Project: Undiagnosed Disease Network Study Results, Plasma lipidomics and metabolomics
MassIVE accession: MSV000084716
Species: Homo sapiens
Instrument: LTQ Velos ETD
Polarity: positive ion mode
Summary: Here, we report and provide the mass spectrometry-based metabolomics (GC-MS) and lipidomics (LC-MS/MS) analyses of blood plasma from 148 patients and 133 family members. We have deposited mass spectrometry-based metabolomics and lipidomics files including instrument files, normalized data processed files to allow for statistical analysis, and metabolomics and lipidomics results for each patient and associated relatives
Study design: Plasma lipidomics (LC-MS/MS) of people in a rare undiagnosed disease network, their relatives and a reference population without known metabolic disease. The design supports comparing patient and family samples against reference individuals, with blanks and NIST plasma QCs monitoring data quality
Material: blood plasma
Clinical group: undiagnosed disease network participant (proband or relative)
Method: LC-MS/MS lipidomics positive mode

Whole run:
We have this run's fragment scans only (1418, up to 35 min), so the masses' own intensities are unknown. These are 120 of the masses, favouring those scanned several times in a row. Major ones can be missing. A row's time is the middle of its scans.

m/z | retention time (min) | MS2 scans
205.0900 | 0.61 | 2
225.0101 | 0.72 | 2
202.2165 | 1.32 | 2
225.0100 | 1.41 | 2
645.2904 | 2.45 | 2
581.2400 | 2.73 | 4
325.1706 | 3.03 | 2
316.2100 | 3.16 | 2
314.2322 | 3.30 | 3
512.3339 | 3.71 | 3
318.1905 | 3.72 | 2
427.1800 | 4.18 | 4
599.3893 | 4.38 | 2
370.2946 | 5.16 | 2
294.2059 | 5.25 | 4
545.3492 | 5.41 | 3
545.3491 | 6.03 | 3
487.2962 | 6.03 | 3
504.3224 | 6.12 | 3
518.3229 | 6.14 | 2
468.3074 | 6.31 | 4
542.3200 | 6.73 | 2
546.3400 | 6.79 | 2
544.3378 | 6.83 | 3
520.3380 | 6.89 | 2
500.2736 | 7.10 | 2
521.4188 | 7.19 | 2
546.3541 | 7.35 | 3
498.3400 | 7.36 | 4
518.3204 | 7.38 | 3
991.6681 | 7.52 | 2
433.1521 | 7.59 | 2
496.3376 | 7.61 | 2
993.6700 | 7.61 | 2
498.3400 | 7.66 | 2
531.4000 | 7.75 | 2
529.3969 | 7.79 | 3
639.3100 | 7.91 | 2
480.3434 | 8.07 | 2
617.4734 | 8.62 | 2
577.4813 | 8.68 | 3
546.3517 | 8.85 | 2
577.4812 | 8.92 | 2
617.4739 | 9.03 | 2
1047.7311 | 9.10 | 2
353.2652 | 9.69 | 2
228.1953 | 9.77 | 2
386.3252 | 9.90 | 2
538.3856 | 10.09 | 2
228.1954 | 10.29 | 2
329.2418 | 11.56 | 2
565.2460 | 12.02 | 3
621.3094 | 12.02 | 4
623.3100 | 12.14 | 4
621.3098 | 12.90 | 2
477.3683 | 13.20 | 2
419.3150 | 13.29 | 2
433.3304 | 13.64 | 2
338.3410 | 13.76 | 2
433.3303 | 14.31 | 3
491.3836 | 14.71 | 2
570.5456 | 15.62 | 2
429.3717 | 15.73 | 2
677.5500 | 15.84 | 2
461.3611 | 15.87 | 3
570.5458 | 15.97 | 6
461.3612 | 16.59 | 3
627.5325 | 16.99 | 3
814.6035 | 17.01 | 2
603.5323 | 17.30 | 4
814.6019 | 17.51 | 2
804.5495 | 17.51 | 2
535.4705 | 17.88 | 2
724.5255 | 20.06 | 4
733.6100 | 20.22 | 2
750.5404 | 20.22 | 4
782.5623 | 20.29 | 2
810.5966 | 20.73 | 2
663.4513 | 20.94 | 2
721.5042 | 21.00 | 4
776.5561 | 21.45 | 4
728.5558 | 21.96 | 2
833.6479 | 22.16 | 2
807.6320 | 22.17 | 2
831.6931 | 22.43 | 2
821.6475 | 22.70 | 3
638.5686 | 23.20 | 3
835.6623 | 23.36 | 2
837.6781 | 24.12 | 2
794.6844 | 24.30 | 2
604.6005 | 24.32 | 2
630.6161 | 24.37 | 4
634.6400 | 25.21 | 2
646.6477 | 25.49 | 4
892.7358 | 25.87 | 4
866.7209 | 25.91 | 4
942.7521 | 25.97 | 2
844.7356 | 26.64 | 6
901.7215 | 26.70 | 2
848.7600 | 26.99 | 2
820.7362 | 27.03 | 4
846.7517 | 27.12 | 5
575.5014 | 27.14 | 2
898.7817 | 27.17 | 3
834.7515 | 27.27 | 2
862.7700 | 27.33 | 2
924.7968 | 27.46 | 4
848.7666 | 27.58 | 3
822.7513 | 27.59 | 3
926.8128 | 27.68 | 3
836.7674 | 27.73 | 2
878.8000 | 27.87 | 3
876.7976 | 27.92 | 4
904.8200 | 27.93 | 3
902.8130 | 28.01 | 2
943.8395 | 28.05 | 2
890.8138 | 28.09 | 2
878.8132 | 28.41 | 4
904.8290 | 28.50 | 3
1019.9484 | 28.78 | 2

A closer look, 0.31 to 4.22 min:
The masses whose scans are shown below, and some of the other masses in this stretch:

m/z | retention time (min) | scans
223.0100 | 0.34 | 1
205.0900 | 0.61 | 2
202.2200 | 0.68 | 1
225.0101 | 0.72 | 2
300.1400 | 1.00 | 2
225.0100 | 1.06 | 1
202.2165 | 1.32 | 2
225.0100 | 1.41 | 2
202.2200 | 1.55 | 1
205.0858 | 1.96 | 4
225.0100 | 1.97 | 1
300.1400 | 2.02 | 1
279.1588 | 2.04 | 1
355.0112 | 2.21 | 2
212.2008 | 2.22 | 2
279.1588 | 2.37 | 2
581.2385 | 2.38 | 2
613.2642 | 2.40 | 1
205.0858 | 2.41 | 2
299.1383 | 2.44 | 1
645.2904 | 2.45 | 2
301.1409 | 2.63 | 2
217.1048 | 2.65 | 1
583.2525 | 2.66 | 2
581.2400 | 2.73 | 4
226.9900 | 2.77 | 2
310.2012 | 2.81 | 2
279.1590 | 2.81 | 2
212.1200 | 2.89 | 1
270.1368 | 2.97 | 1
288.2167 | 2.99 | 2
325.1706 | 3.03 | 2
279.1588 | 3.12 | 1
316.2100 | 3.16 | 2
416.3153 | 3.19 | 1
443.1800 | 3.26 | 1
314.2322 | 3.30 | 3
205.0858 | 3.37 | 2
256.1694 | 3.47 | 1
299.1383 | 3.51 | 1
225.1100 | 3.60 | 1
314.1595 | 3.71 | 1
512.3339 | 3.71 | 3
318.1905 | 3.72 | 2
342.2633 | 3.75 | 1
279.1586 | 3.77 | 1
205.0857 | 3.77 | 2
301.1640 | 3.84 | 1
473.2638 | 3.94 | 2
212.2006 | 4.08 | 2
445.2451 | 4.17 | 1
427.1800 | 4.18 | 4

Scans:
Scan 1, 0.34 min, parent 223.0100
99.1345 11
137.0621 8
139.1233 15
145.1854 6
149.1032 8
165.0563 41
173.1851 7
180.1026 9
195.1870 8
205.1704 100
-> Formula: undetermined. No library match.

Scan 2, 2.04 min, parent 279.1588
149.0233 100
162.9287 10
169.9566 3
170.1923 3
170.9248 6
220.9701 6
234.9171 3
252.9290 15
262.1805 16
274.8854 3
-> C16H23O4+; most likely C16H22O4 as [M+H]+. No structure assigned. This scan alone may not settle the call. Estimated probability 0.88.
Possible structures for C16H22O4 [M+H]+ (probability):
Diisobutyl phthalate, CC(C)COC(=O)c1ccccc1C(=O)OCC(C)C: 24%
Octyl hydrogen phthalate, CCCCCCCCOC(=O)c1ccccc1C(=O)O: 6%
Dibutyl phthalate, CCCCOC(=O)c1ccccc1C(=O)OCCCC: 6%
other: 64%
Peak assignments:
149.0233 C8H5O3+

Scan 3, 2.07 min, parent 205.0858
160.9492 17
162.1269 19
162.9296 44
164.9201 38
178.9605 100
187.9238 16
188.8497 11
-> Reads as inorganic or metal-containing ion. Estimated probability 0.80.

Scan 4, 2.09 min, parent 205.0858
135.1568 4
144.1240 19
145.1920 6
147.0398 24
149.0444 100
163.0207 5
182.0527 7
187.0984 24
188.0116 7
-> Tentative composition C12H13O3+. This scan alone may not settle the call. Much of the strong signal is not assigned to this ion.

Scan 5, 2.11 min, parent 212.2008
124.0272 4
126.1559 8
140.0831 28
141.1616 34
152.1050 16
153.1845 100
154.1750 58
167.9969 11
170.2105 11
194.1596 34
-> Tentative composition C13H26NO+. This scan alone may not settle the call. Much of the strong signal is not assigned to this ion.

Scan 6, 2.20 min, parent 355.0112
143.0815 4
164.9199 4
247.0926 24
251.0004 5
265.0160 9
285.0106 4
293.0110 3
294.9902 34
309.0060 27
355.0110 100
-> Neutral losses: CH2O2 to 309.0060, C2H4O2 to 294.9902. Low-mass fragments fit 143.0815 C6H11N2O2+. Formula: undetermined. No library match.

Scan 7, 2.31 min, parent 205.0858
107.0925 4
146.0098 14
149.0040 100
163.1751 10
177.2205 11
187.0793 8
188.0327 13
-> Tentative composition C12H13O3+. This scan alone may not settle the call. Much of the strong signal is not assigned to this ion.

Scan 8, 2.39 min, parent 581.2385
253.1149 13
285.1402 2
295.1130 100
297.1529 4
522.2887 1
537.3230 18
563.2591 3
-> Tentative composition C33H33N4O6+. This scan alone may not settle the call. Estimated probability 0.73.
Peak assignments:
295.1130 C22H15O+
253.1149 C7H17N4O6+

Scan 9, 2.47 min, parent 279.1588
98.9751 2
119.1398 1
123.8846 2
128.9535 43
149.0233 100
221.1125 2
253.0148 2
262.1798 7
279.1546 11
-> C16H23O4+; most likely C16H22O4 as [M+H]+. No structure assigned. Estimated probability 0.82. Class: Benzene and substituted derivatives. This scan alone may not settle the call.
Possible structures for C16H22O4 [M+H]+ (probability):
Dibutyl phthalate, CCCCOC(=O)c1ccccc1C(=O)OCCCC: 29%
Diisobutyl phthalate, CC(C)COC(=O)c1ccccc1C(=O)OCC(C)C: 9%
MEHP, CCCCC(CC)COC(=O)c1ccccc1C(=O)O: 6%
Octyl hydrogen phthalate, CCCCCCCCOC(=O)c1ccccc1C(=O)O: 4%
other: 52%
Peak assignments:
149.0233 C8H5O3+

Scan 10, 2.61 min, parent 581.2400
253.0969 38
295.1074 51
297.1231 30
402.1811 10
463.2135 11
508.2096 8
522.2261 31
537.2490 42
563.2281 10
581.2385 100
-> C33H33N4O6+; most likely C33H32N4O6 as [M+H]+. No structure assigned. Estimated probability 0.75.
Peak assignments:
581.2385 C33H33N4O6+ (precursor)
563.2281 C33H31N4O5+
537.2490 C32H33N4O4+
402.1811 C24H24N3O3+
297.1231 C17H17N2O3+
295.1074 C17H15N2O3+
253.0969 C15H13N2O2+

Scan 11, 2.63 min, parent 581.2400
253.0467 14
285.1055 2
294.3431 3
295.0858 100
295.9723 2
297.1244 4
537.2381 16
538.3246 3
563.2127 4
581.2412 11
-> Tentative composition C33H33N4O6+. This scan alone may not settle the call. Estimated probability 0.73.
Peak assignments:
581.2412 C33H33N4O6+ (precursor)
295.0858 C20H11N2O+

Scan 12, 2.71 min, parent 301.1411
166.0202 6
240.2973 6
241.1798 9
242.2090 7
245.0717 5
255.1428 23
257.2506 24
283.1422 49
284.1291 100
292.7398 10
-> Tentative composition C16H22NaO4+. This scan alone may not settle the call. Much of the strong signal is not assigned to this ion.

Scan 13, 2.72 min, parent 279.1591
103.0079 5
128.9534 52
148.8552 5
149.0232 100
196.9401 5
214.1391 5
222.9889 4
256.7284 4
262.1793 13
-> C16H23O4+; most likely C16H22O4 as [M+H]+. No structure assigned. This scan alone may not settle the call. Estimated probability 0.84.
Possible structures for C16H22O4 [M+H]+ (probability):
Dibutyl phthalate, CCCCOC(=O)c1ccccc1C(=O)OCCCC: 29%
Diisobutyl phthalate, CC(C)COC(=O)c1ccccc1C(=O)OCC(C)C: 9%
MEHP, CCCCC(CC)COC(=O)c1ccccc1C(=O)O: 6%
Octyl hydrogen phthalate, CCCCCCCCOC(=O)c1ccccc1C(=O)O: 4%
other: 52%
Peak assignments:
149.0232 C8H5O3+

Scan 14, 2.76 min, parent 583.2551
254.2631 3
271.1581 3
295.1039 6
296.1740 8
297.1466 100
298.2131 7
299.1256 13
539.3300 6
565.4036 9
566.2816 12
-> Tentative composition C33H35N4O6+. This scan alone may not settle the call. Estimated probability 0.74.
Peak assignments:
299.1256 C16H17N3O3+•
297.1466 C17H19N3O2+•
295.1039 C12H15N4O5+

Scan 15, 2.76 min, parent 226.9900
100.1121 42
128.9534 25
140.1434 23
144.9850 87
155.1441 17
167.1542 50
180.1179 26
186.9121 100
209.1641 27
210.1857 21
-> Reads as inorganic or metal-containing ion. This scan alone may not settle the call. Estimated probability 0.78.

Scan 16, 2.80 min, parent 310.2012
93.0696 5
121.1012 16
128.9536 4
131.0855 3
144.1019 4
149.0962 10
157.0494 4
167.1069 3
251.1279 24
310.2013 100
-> Tentative composition C17H28NO4+. Estimated probability 0.75. Class: Fatty Acyls.
Peak assignments:
310.2013 C17H28NO4+ (precursor)
251.1279 C14H19O4+
167.1069 C10H15O2+
157.0494 C7H9O4+
149.0962 C10H13O+
144.1019 C7H14NO2+
131.0855 C10H11+
121.1012 C9H13+
93.0696 C7H9+

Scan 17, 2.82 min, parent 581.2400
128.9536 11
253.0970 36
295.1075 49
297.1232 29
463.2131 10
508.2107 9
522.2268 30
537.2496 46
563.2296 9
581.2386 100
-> C33H33N4O6+; most likely C33H32N4O6 as [M+H]+. No structure assigned. Estimated probability 0.74.
Peak assignments:
581.2386 C33H33N4O6+ (precursor)
563.2296 C33H31N4O5+
537.2496 C32H33N4O4+
508.2107 C32H30NO5+
297.1232 C17H17N2O3+
295.1075 C17H15N2O3+
253.0970 C15H13N2O2+

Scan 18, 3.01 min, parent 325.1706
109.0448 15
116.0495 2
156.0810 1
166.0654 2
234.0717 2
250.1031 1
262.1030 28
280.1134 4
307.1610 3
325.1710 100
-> Level 2: Citalopram | C20H21FN2O | [M+H]+ | CN(C)CCCC1(c2ccc(F)cc2)OCc2cc(C#N)ccc21.
Peak assignments:
325.1710 C20H22FN2O+ (precursor)
307.1610 C20H20FN2+
280.1134 C18H15FNO+
262.1030 C18H13FN+
250.1031 C17H13FN+
116.0495 C8H6N+
109.0448 C7H6F+ fluorobenzyl

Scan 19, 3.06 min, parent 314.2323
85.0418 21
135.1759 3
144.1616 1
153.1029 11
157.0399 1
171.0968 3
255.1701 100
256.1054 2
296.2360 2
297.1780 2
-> Tentative composition C17H32NO4+. This scan alone may not settle the call. Much of the strong signal is not assigned to this ion.

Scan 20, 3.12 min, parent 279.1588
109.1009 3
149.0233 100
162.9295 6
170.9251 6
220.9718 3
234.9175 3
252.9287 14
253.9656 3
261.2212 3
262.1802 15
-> C16H23O4+; most likely C16H22O4 as [M+H]+. No structure assigned. This scan alone may not settle the call. Estimated probability 0.91.
Peak assignments:
149.0233 C8H5O3+

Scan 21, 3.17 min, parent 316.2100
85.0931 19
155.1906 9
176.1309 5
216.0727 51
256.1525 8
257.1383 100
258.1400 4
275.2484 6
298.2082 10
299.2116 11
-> Tentative composition C16H30NO5+. This scan alone may not settle the call. Estimated probability 0.76.
Peak assignments:
257.1383 C13H21O5+

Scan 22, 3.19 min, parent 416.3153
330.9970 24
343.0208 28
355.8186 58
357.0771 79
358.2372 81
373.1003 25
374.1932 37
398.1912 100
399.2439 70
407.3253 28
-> Tentative composition C26H42NO3+. This scan alone may not settle the call. Much of the strong signal is not assigned to this ion.

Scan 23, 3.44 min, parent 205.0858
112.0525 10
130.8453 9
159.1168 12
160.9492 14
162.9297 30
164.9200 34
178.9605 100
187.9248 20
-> Reads as inorganic or metal-containing ion. Estimated probability 0.80.

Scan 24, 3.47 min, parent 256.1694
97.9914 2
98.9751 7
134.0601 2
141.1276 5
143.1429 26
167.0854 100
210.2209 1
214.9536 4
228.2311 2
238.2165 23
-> Tentative composition C17H22NO+. Estimated probability 0.71.
Peak assignments:
167.0854 C13H11+
141.1276 C9H17O+

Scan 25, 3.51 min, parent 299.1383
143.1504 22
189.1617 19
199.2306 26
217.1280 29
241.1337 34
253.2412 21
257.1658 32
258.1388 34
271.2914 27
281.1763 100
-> Tentative composition C17H19N2O3+. This scan alone may not settle the call. Much of the strong signal is not assigned to this ion.

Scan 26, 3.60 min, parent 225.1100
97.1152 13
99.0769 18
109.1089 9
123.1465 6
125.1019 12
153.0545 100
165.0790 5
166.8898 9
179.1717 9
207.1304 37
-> Tentative composition C12H17O4+. This scan alone may not settle the call. Estimated probability 0.73.
Peak assignments:
153.0545 C8H9O3+

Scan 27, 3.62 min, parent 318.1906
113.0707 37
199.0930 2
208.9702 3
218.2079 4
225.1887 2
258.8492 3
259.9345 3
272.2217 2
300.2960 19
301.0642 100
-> Tentative composition C15H28NO6+. This scan alone may not settle the call. Much of the strong signal is not assigned to this ion.

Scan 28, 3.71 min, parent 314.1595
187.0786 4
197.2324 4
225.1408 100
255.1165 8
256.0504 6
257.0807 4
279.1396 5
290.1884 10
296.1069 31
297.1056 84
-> Tentative composition C15H24NO6+. This scan alone may not settle the call. Much of the strong signal is not assigned to this ion.

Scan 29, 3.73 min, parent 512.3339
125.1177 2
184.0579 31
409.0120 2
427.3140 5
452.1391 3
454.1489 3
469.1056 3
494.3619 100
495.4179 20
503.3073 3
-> Composition C24H51NO8P+; not identified further. This scan alone may not settle the call. Much of the strong signal is not assigned to this ion.

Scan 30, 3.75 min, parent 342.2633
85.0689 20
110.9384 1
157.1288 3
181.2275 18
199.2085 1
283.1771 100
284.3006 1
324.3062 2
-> Tentative composition C19H36NO4+. This scan alone may not settle the call.

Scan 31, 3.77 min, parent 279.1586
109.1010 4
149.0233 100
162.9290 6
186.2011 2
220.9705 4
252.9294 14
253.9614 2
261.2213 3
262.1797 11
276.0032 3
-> C16H23O4+; most likely C16H22O4 as [M+H]+. No structure assigned. This scan alone may not settle the call. Estimated probability 0.91.
Peak assignments:
149.0233 C8H5O3+

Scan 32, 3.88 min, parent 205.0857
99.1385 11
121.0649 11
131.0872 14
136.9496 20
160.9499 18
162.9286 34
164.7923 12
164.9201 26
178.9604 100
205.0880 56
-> Reads as inorganic or metal-containing ion. Estimated probability 0.80.

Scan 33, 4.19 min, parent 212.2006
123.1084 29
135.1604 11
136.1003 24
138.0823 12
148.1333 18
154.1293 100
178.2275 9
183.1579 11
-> Tentative composition C13H26NO+. Much of the strong signal is not assigned to this ion.

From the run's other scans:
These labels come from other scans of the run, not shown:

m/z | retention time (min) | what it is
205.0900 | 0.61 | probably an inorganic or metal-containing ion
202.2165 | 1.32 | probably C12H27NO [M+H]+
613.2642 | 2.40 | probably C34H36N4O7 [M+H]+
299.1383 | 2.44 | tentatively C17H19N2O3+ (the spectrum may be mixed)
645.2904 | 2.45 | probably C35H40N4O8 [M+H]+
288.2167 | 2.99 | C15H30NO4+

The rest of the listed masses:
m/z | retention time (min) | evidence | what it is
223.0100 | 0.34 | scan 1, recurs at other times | unlabelled (perhaps background, or a peak's tail)
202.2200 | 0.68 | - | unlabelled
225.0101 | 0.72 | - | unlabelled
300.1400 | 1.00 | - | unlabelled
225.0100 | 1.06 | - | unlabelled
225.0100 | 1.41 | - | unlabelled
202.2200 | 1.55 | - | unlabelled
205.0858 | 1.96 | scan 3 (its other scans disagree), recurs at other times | probably an inorganic or metal-containing ion (perhaps background, or a peak's tail)
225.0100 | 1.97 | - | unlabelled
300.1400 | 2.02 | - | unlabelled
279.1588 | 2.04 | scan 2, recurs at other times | probably C16H22O4 [M+H]+ (perhaps background, or a peak's tail)
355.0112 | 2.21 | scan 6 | unlabelled
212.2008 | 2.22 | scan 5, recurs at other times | tentatively C13H26NO+ (the spectrum may be mixed) (perhaps background, or a peak's tail)
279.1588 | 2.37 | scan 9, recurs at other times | probably C16H22O4 [M+H]+ (perhaps background, or a peak's tail)
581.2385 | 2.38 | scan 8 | tentatively C33H33N4O6+
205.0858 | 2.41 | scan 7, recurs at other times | tentatively C12H13O3+ (the spectrum may be mixed) (perhaps background, or a peak's tail)
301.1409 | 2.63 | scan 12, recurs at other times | tentatively C16H22NaO4+ (the spectrum may be mixed) (perhaps background, or a peak's tail)
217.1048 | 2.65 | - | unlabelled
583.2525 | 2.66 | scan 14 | tentatively C33H35N4O6+
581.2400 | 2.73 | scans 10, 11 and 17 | probably C33H32N4O6 [M+H]+
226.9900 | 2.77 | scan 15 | probably an inorganic or metal-containing ion
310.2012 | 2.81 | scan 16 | tentatively C17H28NO4+
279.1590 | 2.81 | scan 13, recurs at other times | probably C16H22O4 [M+H]+ (perhaps background, or a peak's tail)
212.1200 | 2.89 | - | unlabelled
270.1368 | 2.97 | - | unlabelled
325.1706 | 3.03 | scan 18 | putatively Citalopram, C20H21FN2O [M+H]+
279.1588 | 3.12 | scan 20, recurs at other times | probably C16H22O4 [M+H]+ (perhaps background, or a peak's tail)
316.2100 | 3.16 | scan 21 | tentatively C16H30NO5+
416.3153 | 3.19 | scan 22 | tentatively C26H42NO3+ (the spectrum may be mixed)
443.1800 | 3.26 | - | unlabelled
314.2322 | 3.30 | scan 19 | tentatively C17H32NO4+ (the spectrum may be mixed)
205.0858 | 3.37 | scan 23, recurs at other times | probably an inorganic or metal-containing ion (perhaps background, or a peak's tail)
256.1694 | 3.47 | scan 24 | tentatively C17H22NO+
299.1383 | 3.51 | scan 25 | tentatively C17H19N2O3+ (the spectrum may be mixed)
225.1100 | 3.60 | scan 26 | tentatively C12H17O4+
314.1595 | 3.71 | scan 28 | tentatively C15H24NO6+ (the spectrum may be mixed)
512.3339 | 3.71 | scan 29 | probably C24H51NO8P+ (the spectrum may be mixed)
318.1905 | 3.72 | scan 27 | tentatively C15H28NO6+ (the spectrum may be mixed)
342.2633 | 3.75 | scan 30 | tentatively C19H36NO4+
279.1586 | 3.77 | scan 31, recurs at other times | probably C16H22O4 [M+H]+ (perhaps background, or a peak's tail)
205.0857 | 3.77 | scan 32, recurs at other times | probably an inorganic or metal-containing ion (perhaps background, or a peak's tail)
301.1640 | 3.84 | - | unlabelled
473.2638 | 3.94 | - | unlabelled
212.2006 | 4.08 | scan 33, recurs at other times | tentatively C13H26NO+ (the spectrum may be mixed) (perhaps background, or a peak's tail)
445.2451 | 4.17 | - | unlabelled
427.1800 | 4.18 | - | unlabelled